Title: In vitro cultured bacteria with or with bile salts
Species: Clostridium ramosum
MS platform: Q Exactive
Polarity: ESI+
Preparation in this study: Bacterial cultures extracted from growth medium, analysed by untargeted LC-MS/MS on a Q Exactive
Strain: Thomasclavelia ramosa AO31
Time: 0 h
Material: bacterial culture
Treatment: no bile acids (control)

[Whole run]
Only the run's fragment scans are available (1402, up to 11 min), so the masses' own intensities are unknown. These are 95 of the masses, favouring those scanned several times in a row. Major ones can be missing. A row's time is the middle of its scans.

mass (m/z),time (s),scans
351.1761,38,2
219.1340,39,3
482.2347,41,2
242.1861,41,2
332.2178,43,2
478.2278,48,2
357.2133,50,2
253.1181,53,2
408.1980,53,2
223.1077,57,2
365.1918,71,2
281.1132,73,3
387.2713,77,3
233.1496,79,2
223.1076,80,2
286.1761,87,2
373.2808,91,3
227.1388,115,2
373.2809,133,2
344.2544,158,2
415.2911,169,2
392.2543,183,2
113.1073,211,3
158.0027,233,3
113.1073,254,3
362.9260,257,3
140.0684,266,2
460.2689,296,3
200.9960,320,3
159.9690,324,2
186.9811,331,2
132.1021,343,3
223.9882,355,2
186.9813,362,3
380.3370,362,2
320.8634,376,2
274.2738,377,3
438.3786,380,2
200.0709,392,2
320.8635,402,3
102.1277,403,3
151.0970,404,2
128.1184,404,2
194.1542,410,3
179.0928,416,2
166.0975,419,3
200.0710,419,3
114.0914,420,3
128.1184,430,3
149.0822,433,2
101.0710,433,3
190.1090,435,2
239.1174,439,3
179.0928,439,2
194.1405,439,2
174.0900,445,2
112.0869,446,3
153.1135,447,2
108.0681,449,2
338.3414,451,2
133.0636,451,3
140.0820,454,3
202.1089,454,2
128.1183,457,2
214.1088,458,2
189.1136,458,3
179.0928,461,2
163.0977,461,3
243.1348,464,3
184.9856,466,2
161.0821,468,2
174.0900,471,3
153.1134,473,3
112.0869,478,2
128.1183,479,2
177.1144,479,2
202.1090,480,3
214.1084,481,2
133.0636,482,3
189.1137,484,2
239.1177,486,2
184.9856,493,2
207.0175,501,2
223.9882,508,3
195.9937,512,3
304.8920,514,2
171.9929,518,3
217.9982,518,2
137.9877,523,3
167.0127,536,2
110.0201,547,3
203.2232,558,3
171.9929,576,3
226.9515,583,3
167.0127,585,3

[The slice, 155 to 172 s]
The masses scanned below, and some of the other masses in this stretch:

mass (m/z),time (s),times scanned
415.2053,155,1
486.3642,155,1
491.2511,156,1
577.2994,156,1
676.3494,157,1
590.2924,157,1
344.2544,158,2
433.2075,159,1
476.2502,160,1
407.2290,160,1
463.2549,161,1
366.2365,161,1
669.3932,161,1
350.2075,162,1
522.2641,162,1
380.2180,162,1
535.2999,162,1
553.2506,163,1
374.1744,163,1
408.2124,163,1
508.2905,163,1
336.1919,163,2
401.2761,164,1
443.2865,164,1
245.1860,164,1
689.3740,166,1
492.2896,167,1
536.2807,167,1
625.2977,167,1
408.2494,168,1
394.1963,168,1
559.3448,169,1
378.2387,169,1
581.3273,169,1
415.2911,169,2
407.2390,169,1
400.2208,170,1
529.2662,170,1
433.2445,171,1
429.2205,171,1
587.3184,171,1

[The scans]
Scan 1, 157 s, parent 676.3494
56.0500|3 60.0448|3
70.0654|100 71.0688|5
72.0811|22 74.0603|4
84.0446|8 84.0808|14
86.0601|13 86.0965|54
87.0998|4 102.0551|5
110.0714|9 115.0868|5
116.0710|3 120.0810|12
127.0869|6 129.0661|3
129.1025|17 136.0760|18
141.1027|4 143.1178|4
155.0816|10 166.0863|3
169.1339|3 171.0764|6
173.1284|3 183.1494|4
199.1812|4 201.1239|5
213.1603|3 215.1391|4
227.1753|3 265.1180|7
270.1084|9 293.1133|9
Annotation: Low-mass fragments fit 171.0764 C7H11N2O3+, 155.0816 C7H11N2O2+, 136.0760 C8H10NO+, 129.1025 C6H13N2O+, 127.0869 C6H11N2O+, 120.0810 C8H10N+, 110.0714 C5H8N3+, 86.0965 C5H12N+, 86.0601 C4H8NO+, 84.0808 C5H10N+, 84.0446 C4H6NO+, 72.0811 C4H10N+, 70.0654 C4H8N+. Commonly read as 136.0760 (tyrosine immonium), 86.0965 (leucine or isoleucine immonium), 70.0654 (proline immonium), though other structures fit. No formula scored well. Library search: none.

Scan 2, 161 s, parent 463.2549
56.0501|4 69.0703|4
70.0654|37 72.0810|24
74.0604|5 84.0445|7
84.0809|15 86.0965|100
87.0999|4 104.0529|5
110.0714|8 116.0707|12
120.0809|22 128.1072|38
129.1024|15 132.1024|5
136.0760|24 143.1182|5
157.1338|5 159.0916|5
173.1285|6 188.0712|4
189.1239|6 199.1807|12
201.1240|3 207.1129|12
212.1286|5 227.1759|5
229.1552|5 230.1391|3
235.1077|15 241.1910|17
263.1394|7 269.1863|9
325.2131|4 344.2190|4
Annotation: Ion C23H35N4O6+, likely [M+H]+ of C23H34N4O6; structure open.
Peak formulas, by exact mass:
- m/z 344.2190 C16H30N3O5+ (loss of C7H5NO)
- m/z 269.1863 C14H25N2O3+ (loss of C9H10N2O3)
- m/z 263.1394 C14H19N2O3+
- m/z 241.1910 C13H25N2O2+
- m/z 235.1077 C12H15N2O3+
- m/z 229.1552 C11H21N2O3+
- m/z 227.1759 C12H23N2O2+
- m/z 212.1286 C11H18NO3+
- m/z 207.1129 C11H15N2O2+
- m/z 199.1807 C11H23N2O+
- m/z 189.1239 C8H17N2O3+
- m/z 173.1285 C8H17N2O2+
- m/z 159.0916 C10H11N2+
- m/z 157.1338 C8H17N2O+
- m/z 143.1182 C7H15N2O+
- m/z 136.0760 C8H10NO+
- m/z 132.1024 C6H14NO2+
- m/z 129.1024 C6H13N2O+
- m/z 128.1072 C7H14NO+
- m/z 120.0809 C8H10N+
- m/z 116.0707 C5H10NO2+
- m/z 110.0714 C5H8N3+
- m/z 86.0965 C5H12N+
- m/z 84.0809 C5H10N+
- m/z 84.0445 C4H6NO+
- m/z 74.0604 C3H8NO+
- m/z 72.0810 C4H10N+
- m/z 70.0654 C4H8N+

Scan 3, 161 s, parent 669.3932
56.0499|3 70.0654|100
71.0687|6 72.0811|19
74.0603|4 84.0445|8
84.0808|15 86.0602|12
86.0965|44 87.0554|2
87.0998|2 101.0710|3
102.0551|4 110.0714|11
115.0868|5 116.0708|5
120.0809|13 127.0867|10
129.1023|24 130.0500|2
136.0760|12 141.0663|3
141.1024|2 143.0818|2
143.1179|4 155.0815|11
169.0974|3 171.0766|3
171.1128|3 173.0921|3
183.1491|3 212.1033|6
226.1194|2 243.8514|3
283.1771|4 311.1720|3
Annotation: Low-mass fragments fit 155.0815 C7H11N2O2+, 136.0760 C8H10NO+, 129.1023 C6H13N2O+, 127.0867 C6H11N2O+, 120.0809 C8H10N+, 116.0708 C5H10NO2+, 110.0714 C5H8N3+, 86.0965 C5H12N+, 86.0602 C4H8NO+, 84.0808 C5H10N+, 84.0445 C4H6NO+, 72.0811 C4H10N+, 70.0654 C4H8N+. Commonly read as 86.0965 (leucine or isoleucine immonium), 70.0654 (proline immonium), though other structures fit. No formula scored well. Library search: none.

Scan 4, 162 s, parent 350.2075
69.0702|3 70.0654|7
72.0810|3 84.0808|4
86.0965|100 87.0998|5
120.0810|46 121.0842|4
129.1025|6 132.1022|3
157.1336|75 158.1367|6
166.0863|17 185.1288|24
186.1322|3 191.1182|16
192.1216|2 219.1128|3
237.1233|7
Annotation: Ion C18H28N3O4+, likely [M+H]+ of C18H27N3O4; structure open. Likely class: Polypeptides.
Peak formulas, by exact mass:
- m/z 237.1233 C12H17N2O3+ (loss of C6H11NO)
- m/z 191.1182 C11H15N2O+ (loss of C7H13NO3)
- m/z 185.1288 C9H17N2O2+ (loss of C9H11NO2)
- m/z 166.0863 C9H12NO2+ (loss of C9H16N2O2)
- m/z 157.1336 C8H17N2O+ (loss of C10H11NO3)
- m/z 129.1025 C6H13N2O+
- m/z 120.0810 C8H10N+
- m/z 86.0965 C5H12N+
- m/z 70.0654 C4H8N+
Possible structures for C18H27N3O4 [M+H]+ (probability):
- 0.08 Ala-Ile-Phe, CCC(C)C(NC(=O)C(C)N)C(=O)NC(Cc1ccccc1)C(=O)O
- 0.05 Leu-Ala-Phe, CC(C)CC(N)C(=O)NC(C)C(=O)NC(Cc1ccccc1)C(=O)O
- 0.87 something else

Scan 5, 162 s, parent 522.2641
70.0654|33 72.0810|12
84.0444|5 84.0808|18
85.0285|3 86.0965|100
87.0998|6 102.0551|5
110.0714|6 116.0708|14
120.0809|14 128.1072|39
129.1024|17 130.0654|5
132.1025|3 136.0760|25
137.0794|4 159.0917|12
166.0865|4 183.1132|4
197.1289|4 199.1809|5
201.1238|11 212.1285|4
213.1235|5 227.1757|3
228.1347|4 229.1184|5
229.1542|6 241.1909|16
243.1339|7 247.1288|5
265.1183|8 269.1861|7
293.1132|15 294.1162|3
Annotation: Ion C25H37N4O8+, likely [M+H]+ of C25H36N4O8; structure open. The selected precursor is its M+1 isotope peak.

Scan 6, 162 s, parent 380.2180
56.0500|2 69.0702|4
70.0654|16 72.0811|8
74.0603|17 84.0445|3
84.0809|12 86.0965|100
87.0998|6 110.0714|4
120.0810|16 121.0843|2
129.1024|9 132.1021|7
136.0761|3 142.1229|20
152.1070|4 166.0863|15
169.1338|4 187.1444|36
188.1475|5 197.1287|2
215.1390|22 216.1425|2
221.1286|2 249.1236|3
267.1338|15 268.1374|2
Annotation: [M+H]+ of C19H29N3O5; a weak lead is Ile-Thr-Phe, CCC(C)C(N)C(=O)NC(C(=O)NC(Cc1ccccc1)C(=O)O)C(C)O or something close to it.
Peak formulas, by exact mass:
- m/z 267.1338 C13H19N2O4+ (loss of C6H11NO)
- m/z 215.1390 C10H19N2O3+ (loss of C9H11NO2)
- m/z 187.1444 C9H19N2O2+ (loss of C10H11NO3)
- m/z 166.0863 C9H12NO2+
- m/z 142.1229 C8H16NO+
- m/z 132.1021 C6H14NO2+
- m/z 129.1024 C6H13N2O+
- m/z 120.0810 C8H10N+
- m/z 86.0965 C5H12N+
- m/z 84.0809 C5H10N+
- m/z 74.0603 C3H8NO+
- m/z 72.0811 C4H10N+
- m/z 70.0654 C4H8N+
- m/z 69.0702 C5H9+

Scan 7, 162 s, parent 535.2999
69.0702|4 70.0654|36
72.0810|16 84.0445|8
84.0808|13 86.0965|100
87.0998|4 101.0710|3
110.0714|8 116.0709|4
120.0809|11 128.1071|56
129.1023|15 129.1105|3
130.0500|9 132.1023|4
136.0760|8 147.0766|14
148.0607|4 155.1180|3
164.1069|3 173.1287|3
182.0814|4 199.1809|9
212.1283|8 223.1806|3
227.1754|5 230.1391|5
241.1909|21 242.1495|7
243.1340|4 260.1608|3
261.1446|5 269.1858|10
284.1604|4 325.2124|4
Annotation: Low-mass fragments fit 147.0766 C5H11N2O3+, 136.0760 C8H10NO+, 130.0500 C5H8NO3+, 129.1023 C6H13N2O+, 128.1071 C7H14NO+, 120.0809 C8H10N+, 110.0714 C5H8N3+, 86.0965 C5H12N+, 84.0808 C5H10N+, 84.0445 C4H6NO+, 72.0810 C4H10N+, 70.0654 C4H8N+. Commonly read as 86.0965 (leucine or isoleucine immonium), 70.0654 (proline immonium), though other structures fit. Formula candidates: C28H43N2O8+ 0.11. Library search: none.

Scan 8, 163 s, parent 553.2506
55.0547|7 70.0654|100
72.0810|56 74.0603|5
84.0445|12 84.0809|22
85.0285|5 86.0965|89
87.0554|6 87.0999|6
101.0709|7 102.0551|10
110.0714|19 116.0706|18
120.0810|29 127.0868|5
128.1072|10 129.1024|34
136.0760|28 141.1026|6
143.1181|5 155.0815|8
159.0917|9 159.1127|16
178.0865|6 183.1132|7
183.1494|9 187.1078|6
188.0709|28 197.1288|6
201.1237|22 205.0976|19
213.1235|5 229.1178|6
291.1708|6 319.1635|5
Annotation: Low-mass fragments fit 159.1127 C7H15N2O2+, 159.0917 C10H11N2+, 155.0815 C7H11N2O2+, 143.1181 C7H15N2O+, 141.1026 C7H13N2O+, 136.0760 C8H10NO+, 129.1024 C6H13N2O+, 128.1072 C7H14NO+, 120.0810 C8H10N+, 116.0706 C5H10NO2+, 110.0714 C5H8N3+, 102.0551 C4H8NO2+, 101.0709 C4H9N2O+, 87.0554 C3H7N2O+, 86.0965 C5H12N+, 84.0809 C5H10N+, 84.0445 C4H6NO+, 72.0810 C4H10N+, 70.0654 C4H8N+, 55.0547 C4H7+. Commonly read as 136.0760 (tyrosine immonium), 120.0810 (phenylalanine immonium), 110.0714 (histidine immonium), though other structures fit. Formula candidates: C25H37N4O10+ 0.22. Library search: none.

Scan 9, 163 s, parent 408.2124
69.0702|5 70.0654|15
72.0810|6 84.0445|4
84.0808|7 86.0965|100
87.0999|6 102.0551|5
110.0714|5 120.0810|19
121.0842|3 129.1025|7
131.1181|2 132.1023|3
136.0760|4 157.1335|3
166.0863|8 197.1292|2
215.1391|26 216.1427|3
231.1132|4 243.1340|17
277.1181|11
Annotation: [M+H]+ of C20H29N3O6; a weak lead is Ile-Glu-Phe, CCC(C)C(N)C(=O)NC(CCC(=O)O)C(=O)NC(Cc1ccccc1)C(=O)O or something close to it.
Peak formulas, by exact mass:
- m/z 277.1181 C14H17N2O4+ (loss of C6H13NO2)
- m/z 243.1340 C11H19N2O4+ (loss of C9H11NO2)
- m/z 215.1391 C10H19N2O3+ (loss of C10H11NO3)
- m/z 166.0863 C9H12NO2+
- m/z 129.1025 C6H13N2O+
- m/z 120.0810 C8H10N+
- m/z 110.0714 C5H8N3+
- m/z 102.0551 C4H8NO2+
- m/z 86.0965 C5H12N+
- m/z 84.0808 C5H10N+
- m/z 84.0445 C4H6NO+
- m/z 72.0810 C4H10N+
- m/z 70.0654 C4H8N+
- m/z 69.0702 C5H9+
Possible structures for C20H29N3O6 [M+H]+ (probability):
- 0.34 Ile-Glu-Phe, CCC(C)C(N)C(=O)NC(CCC(=O)O)C(=O)NC(Cc1ccccc1)C(=O)O
- 0.09 Leu-Glu-Phe, CC(C)CC(N)C(=O)NC(CCC(=O)O)C(=O)NC(Cc1ccccc1)C(=O)O
- 0.04 Glu-Ile-Phe, CCC(C)C(NC(=O)C(N)CCC(=O)O)C(=O)NC(Cc1ccccc1)C(=O)O
- 0.53 something else

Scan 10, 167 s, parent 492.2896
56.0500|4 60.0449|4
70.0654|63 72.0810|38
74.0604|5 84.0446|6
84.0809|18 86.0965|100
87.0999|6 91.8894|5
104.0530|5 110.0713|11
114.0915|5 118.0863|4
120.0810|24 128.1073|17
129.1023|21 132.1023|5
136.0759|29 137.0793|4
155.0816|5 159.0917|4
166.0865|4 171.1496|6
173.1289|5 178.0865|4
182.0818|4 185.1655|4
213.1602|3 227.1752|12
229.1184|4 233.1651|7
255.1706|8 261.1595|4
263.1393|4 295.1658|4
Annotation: Low-mass fragments fit 171.1496 C9H19N2O+, 155.0816 C7H11N2O2+, 136.0759 C8H10NO+, 129.1023 C6H13N2O+, 128.1073 C7H14NO+, 120.0810 C8H10N+, 110.0713 C5H8N3+, 86.0965 C5H12N+, 84.0809 C5H10N+, 84.0446 C4H6NO+, 72.0810 C4H10N+, 70.0654 C4H8N+. Commonly read as 136.0759 (tyrosine immonium), 120.0810 (phenylalanine immonium), 86.0965 (leucine or isoleucine immonium), though other structures fit. Formula candidates: C26H42N3O4S+ 0.33. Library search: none.

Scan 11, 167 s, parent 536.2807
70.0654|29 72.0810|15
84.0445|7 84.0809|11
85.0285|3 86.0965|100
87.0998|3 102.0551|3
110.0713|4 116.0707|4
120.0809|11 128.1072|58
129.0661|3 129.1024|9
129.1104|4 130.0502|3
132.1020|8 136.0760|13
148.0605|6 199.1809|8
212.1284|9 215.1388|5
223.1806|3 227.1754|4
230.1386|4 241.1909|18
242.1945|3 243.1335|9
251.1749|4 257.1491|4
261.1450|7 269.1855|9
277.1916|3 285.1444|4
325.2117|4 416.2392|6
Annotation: Low-mass fragments fit 148.0605 C5H10NO4+, 136.0760 C8H10NO+, 132.1020 C6H14NO2+, 129.1024 C6H13N2O+, 128.1072 C7H14NO+, 120.0809 C8H10N+, 86.0965 C5H12N+, 84.0809 C5H10N+, 84.0445 C4H6NO+, 72.0810 C4H10N+, 70.0654 C4H8N+. Commonly read as 86.0965 (leucine or isoleucine immonium), 70.0654 (proline immonium), though other structures fit. Formula candidates: C23H42N3O11+ 0.12. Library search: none.

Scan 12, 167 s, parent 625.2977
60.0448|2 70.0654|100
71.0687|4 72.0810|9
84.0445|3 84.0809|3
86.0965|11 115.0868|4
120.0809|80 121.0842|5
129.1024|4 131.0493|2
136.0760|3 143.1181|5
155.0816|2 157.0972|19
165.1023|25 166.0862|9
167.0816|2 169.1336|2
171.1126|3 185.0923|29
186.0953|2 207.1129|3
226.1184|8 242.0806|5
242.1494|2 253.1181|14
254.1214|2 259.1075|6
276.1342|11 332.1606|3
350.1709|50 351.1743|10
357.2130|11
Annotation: [M+H]+ of C31H40N6O8; a weak lead is NC(=O)CCC(NC(=O)C(N)Cc1ccccc1)C(=O)N1CCCC1C(=O)NC(CO)C(=O)NC(Cc1ccccc1)C(=O)O or something close to it.
Peak formulas, by exact mass:
- m/z 357.2130 C16H29N4O5+
- m/z 350.1709 C17H24N3O5+
- m/z 276.1342 C14H18N3O3+
- m/z 259.1075 C14H15N2O3+
- m/z 253.1181 C12H17N2O4+
- m/z 242.0806 C14H12NO3+
- m/z 226.1184 C10H16N3O3+
- m/z 185.0923 C8H13N2O3+
- m/z 166.0862 C9H12NO2+
- m/z 165.1023 C9H13N2O+
- m/z 157.0972 C7H13N2O2+
- m/z 143.1181 C7H15N2O+
- m/z 120.0809 C8H10N+
- m/z 86.0965 C5H12N+
- m/z 72.0810 C4H10N+
- m/z 70.0654 C4H8N+

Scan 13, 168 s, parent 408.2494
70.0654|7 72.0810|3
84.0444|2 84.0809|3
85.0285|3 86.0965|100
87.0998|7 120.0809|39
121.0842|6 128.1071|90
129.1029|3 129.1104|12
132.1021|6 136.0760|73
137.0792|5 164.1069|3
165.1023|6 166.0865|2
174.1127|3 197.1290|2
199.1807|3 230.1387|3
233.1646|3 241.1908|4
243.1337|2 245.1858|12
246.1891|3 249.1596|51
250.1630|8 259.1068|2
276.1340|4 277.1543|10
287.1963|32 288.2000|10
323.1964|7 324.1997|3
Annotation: [M+H]+ of C21H33N3O5; a weak lead is Tyr-Leu-Ile, CCC(C)C(NC(=O)C(CC(C)C)NC(=O)C(N)Cc1ccc(O)cc1)C(=O)O or something close to it.
Peak formulas, by exact mass:
- m/z 323.1964 C17H27N2O4+ (loss of C4H7NO)
- m/z 287.1963 C14H27N2O4+ (loss of C7H7NO)
- m/z 277.1543 C15H21N2O3+ (loss of C6H13NO2)
- m/z 276.1340 C14H18N3O3+ (loss of C7H16O2)
- m/z 249.1596 C14H21N2O2+ (loss of C7H13NO3)
- m/z 245.1858 C12H25N2O3+ (loss of C9H9NO2)
- m/z 241.1908 C13H25N2O2+ (loss of C8H9NO3)
- m/z 165.1023 C9H13N2O+
- m/z 136.0760 C8H10NO+
- m/z 132.1021 C6H14NO2+
- m/z 128.1071 C7H14NO+
- m/z 120.0809 C8H10N+
- m/z 86.0965 C5H12N+
- m/z 70.0654 C4H8N+

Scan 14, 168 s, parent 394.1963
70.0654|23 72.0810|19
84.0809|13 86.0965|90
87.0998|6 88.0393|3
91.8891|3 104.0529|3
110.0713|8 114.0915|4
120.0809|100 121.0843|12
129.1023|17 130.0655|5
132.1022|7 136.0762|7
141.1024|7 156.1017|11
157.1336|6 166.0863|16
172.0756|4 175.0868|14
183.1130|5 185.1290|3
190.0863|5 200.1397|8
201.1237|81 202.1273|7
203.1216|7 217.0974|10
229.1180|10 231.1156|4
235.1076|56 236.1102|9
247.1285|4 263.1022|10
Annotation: Ion C19H28N3O6+, likely [M+H]+ of C19H27N3O6; structure open.
Peak formulas, by exact mass:
- m/z 263.1022 C13H15N2O4+ (loss of C6H13NO2)
- m/z 235.1076 C12H15N2O3+ (loss of C7H13NO3)
- m/z 229.1180 C10H17N2O4+ (loss of C9H11NO2)
- m/z 217.0974 C12H13N2O2+ (loss of C7H15NO4)
- m/z 201.1237 C9H17N2O3+ (loss of C10H11NO3)
- m/z 200.1397 C9H18N3O2+ (loss of C10H10O4)
- m/z 190.0863 C11H12NO2+
- m/z 183.1130 C9H15N2O2+
- m/z 175.0868 C10H11N2O+
- m/z 166.0863 C9H12NO2+
- m/z 157.1336 C8H17N2O+
- m/z 156.1017 C8H14NO2+
- m/z 141.1024 C7H13N2O+
- m/z 136.0762 C8H10NO+
- m/z 132.1022 C6H14NO2+
- m/z 130.0655 C9H8N+
- m/z 129.1023 C6H13N2O+
- m/z 120.0809 C8H10N+
- m/z 114.0915 C6H12NO+
- m/z 110.0713 C5H8N3+
- m/z 86.0965 C5H12N+
- m/z 84.0809 C5H10N+
- m/z 72.0810 C4H10N+
- m/z 70.0654 C4H8N+
Possible structures for C19H27N3O6 [M+H]+ (probability):
- 0.17 Asp-Phe-Ile, CCC(C)C(NC(=O)C(Cc1ccccc1)NC(=O)C(N)CC(=O)O)C(=O)O
- 0.04 Asp-Ile-Phe, CCC(C)C(NC(=O)C(N)CC(=O)O)C(=O)NC(Cc1ccccc1)C(=O)O
- 0.79 something else

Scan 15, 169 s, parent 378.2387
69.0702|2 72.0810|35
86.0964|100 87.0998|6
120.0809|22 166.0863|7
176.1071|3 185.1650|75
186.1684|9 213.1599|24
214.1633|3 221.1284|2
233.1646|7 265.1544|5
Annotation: Ion C20H32N3O4+, likely [M+H]+ of C20H31N3O4; structure open.
Peak formulas, by exact mass:
- m/z 265.1544 C14H21N2O3+ (loss of C6H11NO)
- m/z 233.1646 C14H21N2O+ (loss of C6H11NO3)
- m/z 213.1599 C11H21N2O2+ (loss of C9H11NO2)
- m/z 185.1650 C10H21N2O+ (loss of C10H11NO3)
- m/z 166.0863 C9H12NO2+
- m/z 120.0809 C8H10N+
- m/z 86.0964 C5H12N+
- m/z 72.0810 C4H10N+
Possible structures for C20H31N3O4 [M+H]+ (probability):
- 0.19 Val-Leu-Phe, CC(C)CC(NC(=O)C(N)C(C)C)C(=O)NC(Cc1ccccc1)C(=O)O
- 0.08 Val-Ile-Phe, CCC(C)C(NC(=O)C(N)C(C)C)C(=O)NC(Cc1ccccc1)C(=O)O
- 0.73 something else

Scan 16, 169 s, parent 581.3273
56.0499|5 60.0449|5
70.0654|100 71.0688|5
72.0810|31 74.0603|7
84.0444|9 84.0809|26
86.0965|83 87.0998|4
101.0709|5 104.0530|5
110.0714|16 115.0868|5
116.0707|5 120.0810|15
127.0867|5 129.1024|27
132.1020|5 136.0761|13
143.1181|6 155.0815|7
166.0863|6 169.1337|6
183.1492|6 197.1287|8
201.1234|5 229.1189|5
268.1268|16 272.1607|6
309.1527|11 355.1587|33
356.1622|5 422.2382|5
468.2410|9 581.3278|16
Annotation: Ion C25H46N6NaO8+, likely [M+Na]+ of C25H46N6O8; structure open. This ion alone may not settle the call.
Peak formulas, by exact mass:
- m/z 581.3278 C25H46N6NaO8+ (precursor)
- m/z 422.2382 C18H33N5NaO5+ (loss of C7H13NO3)
- m/z 272.1607 C12H22N3O4+
- m/z 268.1268 C10H19N3NaO4+
- m/z 201.1234 C9H17N2O3+
- m/z 197.1287 C10H17N2O2+
- m/z 183.1492 C10H19N2O+
- m/z 169.1337 C9H17N2O+
- m/z 166.0863 C9H12NO2+
- m/z 155.0815 C7H11N2O2+
- m/z 143.1181 C7H15N2O+
- m/z 136.0761 C8H10NO+
- m/z 132.1020 C6H14NO2+
- m/z 129.1024 C6H13N2O+
- m/z 127.0867 C6H11N2O+
- m/z 120.0810 C8H10N+
- m/z 116.0707 C5H10NO2+
- m/z 115.0868 C5H11N2O+
- m/z 110.0714 C5H8N3+
- m/z 101.0709 C4H9N2O+
- m/z 86.0965 C5H12N+
- m/z 84.0809 C5H10N+
- m/z 84.0444 C4H6NO+
- m/z 74.0603 C3H8NO+
- m/z 72.0810 C4H10N+
- m/z 70.0654 C4H8N+
- m/z 60.0449 C2H6NO+
- m/z 56.0499 C3H6N+

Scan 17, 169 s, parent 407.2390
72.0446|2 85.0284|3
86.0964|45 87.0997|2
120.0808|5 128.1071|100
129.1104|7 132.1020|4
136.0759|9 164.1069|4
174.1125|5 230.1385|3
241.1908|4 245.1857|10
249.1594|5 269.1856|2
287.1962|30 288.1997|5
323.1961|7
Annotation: Formula candidates: C18H35N2O8+ 0.51. Under C18H35N2O8+: assigned product ions: 323.1961 C17H27N2O4+, 287.1962 C14H27N2O4+, 245.1857 C12H25N2O3+, 241.1908 C13H25N2O2+, 174.1125 C8H16NO3+, 136.0759 C8H10NO+, 128.1071 C7H14NO+, 120.0808 C8H10N+, 86.0964 C5H12N+. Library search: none.

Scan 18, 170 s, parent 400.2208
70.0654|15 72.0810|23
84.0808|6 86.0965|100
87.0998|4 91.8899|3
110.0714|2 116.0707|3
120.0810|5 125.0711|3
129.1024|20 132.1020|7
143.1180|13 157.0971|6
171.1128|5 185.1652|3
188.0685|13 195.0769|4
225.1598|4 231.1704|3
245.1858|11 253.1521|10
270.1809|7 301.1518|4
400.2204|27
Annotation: Comes out with scan 15, and together they fit one molecule, C20H31N3O4, as [M+H]+ there and [M+Na]+ here. The ion is then C20H31N3NaO4+.
Peak formulas, by exact mass:
- m/z 400.2204 C20H31N3NaO4+ (precursor)
- m/z 301.1518 C15H22N2NaO3+ (loss of C5H9NO)
- m/z 270.1809 C13H24N3O3+ (loss of C7H7NaO)
- m/z 253.1521 C11H22N2NaO3+ (loss of C9H9NO)
- m/z 245.1858 C12H25N2O3+ (loss of C8H6NNaO)
- m/z 225.1598 C12H21N2O2+ (loss of C8H10NNaO2)
- m/z 188.0685 C9H11NNaO2+
- m/z 171.1128 C8H15N2O2+
- m/z 157.0971 C7H13N2O2+
- m/z 143.1180 C7H15N2O+
- m/z 132.1020 C6H14NO2+
- m/z 129.1024 C6H13N2O+
- m/z 120.0810 C8H10N+
- m/z 86.0965 C5H12N+
- m/z 84.0808 C5H10N+
- m/z 72.0810 C4H10N+
- m/z 70.0654 C4H8N+

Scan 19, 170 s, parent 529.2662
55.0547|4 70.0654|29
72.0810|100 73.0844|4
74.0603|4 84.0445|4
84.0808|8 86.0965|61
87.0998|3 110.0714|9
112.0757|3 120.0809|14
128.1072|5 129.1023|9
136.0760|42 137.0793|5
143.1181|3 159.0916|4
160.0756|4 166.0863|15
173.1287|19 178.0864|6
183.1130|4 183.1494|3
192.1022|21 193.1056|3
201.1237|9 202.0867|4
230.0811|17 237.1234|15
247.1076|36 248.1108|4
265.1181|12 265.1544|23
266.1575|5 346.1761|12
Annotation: Ion formula probably C27H37N4O7+. This spectrum alone may not be enough to confirm it.
Peak formulas, by exact mass:
- m/z 346.1761 C18H24N3O4+ (loss of C9H13NO3)
- m/z 265.1544 C14H21N2O3+
- m/z 265.1181 C13H17N2O4+
- m/z 247.1076 C13H15N2O3+
- m/z 237.1234 C12H17N2O3+
- m/z 230.0811 C13H12NO3+
- m/z 201.1237 C9H17N2O3+
- m/z 192.1022 C11H14NO2+
- m/z 178.0864 C10H12NO2+
- m/z 173.1287 C8H17N2O2+
- m/z 166.0863 C9H12NO2+
- m/z 136.0760 C8H10NO+
- m/z 129.1023 C6H13N2O+
- m/z 128.1072 C7H14NO+
- m/z 120.0809 C8H10N+
- m/z 110.0714 C5H8N3+
- m/z 86.0965 C5H12N+
- m/z 84.0808 C5H10N+
- m/z 72.0810 C4H10N+
- m/z 70.0654 C4H8N+

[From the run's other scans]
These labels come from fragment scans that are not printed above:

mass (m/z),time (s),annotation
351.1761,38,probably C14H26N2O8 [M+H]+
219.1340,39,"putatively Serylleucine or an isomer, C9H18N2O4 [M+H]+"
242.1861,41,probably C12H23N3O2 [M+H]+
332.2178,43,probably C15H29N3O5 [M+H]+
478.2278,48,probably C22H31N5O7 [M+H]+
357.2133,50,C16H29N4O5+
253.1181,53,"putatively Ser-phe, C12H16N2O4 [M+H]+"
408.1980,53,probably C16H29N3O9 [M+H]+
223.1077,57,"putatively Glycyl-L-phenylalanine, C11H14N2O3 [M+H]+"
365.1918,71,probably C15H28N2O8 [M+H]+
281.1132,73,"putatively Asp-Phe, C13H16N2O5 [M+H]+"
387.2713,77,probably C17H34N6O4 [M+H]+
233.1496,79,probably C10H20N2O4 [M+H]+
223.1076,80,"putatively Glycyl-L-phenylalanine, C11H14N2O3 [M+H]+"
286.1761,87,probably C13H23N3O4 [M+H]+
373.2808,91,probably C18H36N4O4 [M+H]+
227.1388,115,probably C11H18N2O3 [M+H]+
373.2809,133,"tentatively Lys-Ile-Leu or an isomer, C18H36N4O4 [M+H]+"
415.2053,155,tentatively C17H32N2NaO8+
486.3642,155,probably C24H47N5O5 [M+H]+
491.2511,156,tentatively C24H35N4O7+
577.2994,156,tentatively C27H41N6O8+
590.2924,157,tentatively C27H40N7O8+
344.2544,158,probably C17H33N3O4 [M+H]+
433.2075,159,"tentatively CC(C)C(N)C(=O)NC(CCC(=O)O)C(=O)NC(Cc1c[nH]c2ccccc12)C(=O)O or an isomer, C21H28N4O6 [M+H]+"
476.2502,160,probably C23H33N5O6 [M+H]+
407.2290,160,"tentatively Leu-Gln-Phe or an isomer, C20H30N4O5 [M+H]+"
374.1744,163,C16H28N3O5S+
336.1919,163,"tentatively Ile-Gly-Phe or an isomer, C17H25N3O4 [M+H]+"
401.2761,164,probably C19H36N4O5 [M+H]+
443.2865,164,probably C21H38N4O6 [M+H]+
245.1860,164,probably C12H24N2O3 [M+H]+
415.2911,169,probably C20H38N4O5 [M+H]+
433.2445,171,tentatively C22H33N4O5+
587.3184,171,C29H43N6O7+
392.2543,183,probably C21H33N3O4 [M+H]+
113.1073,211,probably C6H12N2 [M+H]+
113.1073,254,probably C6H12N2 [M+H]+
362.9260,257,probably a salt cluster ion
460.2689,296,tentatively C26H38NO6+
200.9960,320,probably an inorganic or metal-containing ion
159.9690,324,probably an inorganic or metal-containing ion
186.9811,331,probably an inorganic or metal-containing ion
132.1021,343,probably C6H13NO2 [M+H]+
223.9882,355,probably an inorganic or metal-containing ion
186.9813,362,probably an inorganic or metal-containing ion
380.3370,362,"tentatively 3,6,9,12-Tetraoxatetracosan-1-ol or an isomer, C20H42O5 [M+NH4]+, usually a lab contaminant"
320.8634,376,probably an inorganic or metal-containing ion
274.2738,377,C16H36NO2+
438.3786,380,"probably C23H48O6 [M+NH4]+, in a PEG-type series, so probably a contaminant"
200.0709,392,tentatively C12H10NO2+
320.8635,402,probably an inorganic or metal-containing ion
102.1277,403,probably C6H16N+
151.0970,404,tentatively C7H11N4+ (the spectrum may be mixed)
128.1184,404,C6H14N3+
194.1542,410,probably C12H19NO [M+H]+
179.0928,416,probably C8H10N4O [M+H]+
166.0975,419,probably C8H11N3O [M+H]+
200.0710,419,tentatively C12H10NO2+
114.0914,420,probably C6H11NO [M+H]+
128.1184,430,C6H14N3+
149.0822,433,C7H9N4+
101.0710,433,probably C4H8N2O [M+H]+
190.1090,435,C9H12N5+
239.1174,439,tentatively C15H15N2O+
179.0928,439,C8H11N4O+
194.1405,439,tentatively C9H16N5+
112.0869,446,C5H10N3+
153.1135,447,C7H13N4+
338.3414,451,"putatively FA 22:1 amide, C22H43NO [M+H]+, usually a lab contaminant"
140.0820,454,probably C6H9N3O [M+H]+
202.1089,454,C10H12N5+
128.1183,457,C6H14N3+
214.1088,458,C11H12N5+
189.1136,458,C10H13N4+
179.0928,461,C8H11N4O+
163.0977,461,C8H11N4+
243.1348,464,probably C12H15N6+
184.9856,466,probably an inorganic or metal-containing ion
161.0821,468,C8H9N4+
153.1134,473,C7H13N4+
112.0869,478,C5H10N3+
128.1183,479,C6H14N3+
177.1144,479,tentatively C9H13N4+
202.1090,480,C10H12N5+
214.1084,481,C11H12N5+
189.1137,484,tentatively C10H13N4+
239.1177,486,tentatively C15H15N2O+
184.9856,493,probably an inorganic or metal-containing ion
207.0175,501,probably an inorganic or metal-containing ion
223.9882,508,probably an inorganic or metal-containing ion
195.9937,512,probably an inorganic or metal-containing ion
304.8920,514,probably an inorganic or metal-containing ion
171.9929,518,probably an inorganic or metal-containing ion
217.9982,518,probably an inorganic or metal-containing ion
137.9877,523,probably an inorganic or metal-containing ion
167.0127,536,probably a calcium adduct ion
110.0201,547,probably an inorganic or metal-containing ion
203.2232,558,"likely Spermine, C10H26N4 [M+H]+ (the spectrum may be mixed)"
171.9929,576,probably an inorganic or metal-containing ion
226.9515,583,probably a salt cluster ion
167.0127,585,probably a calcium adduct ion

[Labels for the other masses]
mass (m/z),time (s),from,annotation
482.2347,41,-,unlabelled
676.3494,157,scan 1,unlabelled
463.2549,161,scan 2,probably C23H34N4O6 [M+H]+
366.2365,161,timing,probably [M+Na]+ of the molecule that gives 344.2544 (C17H33N3O4)
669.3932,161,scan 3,unlabelled
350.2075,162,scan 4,probably C18H27N3O4 [M+H]+
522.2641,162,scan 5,perhaps an isotope peak of C25H37N4O8+
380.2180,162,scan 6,"tentatively Ile-Thr-Phe or an isomer, C19H29N3O5 [M+H]+"
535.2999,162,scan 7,unlabelled
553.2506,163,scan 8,unlabelled
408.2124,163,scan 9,"tentatively Ile-Glu-Phe or an isomer, C20H29N3O6 [M+H]+"
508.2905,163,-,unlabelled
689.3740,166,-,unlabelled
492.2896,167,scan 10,unlabelled
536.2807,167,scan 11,unlabelled
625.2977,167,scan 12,"tentatively NC(=O)CCC(NC(=O)C(N)Cc1ccccc1)C(=O)N1CCCC1C(=O)NC(CO)C(=O)NC(Cc1ccccc1)C(=O)O or an isomer, C31H40N6O8 [M+H]+"
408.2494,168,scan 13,"tentatively Tyr-Leu-Ile or an isomer, C21H33N3O5 [M+H]+"
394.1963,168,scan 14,probably C19H27N3O6 [M+H]+
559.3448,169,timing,probably [M+H]+ of the molecule that gives 581.3273 (C25H46N6O8)
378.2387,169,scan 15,probably C20H31N3O4 [M+H]+
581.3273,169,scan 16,probably C25H46N6O8 [M+Na]+
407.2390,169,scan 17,unlabelled
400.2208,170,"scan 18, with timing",probably [M+Na]+ of the molecule that gives 378.2387 (C20H31N3O4)
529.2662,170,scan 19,tentatively C27H37N4O7+
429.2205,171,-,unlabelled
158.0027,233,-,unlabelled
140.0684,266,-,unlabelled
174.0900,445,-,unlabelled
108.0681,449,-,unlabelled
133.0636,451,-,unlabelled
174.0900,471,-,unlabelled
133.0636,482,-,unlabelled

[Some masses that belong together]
- At 158 s, 2 masses probably come from one molecule, C17H33N3O4: 344.2544 [M+H]+ and 366.2365 [M+Na]+.
- At 169 s, 2 masses probably come from one molecule, C20H31N3O4: 378.2387 [M+H]+ and 400.2208 [M+Na]+.
- At 169 s, 2 masses probably come from one molecule, C25H46N6O8: 581.3273 [M+Na]+ and 559.3448 [M+H]+.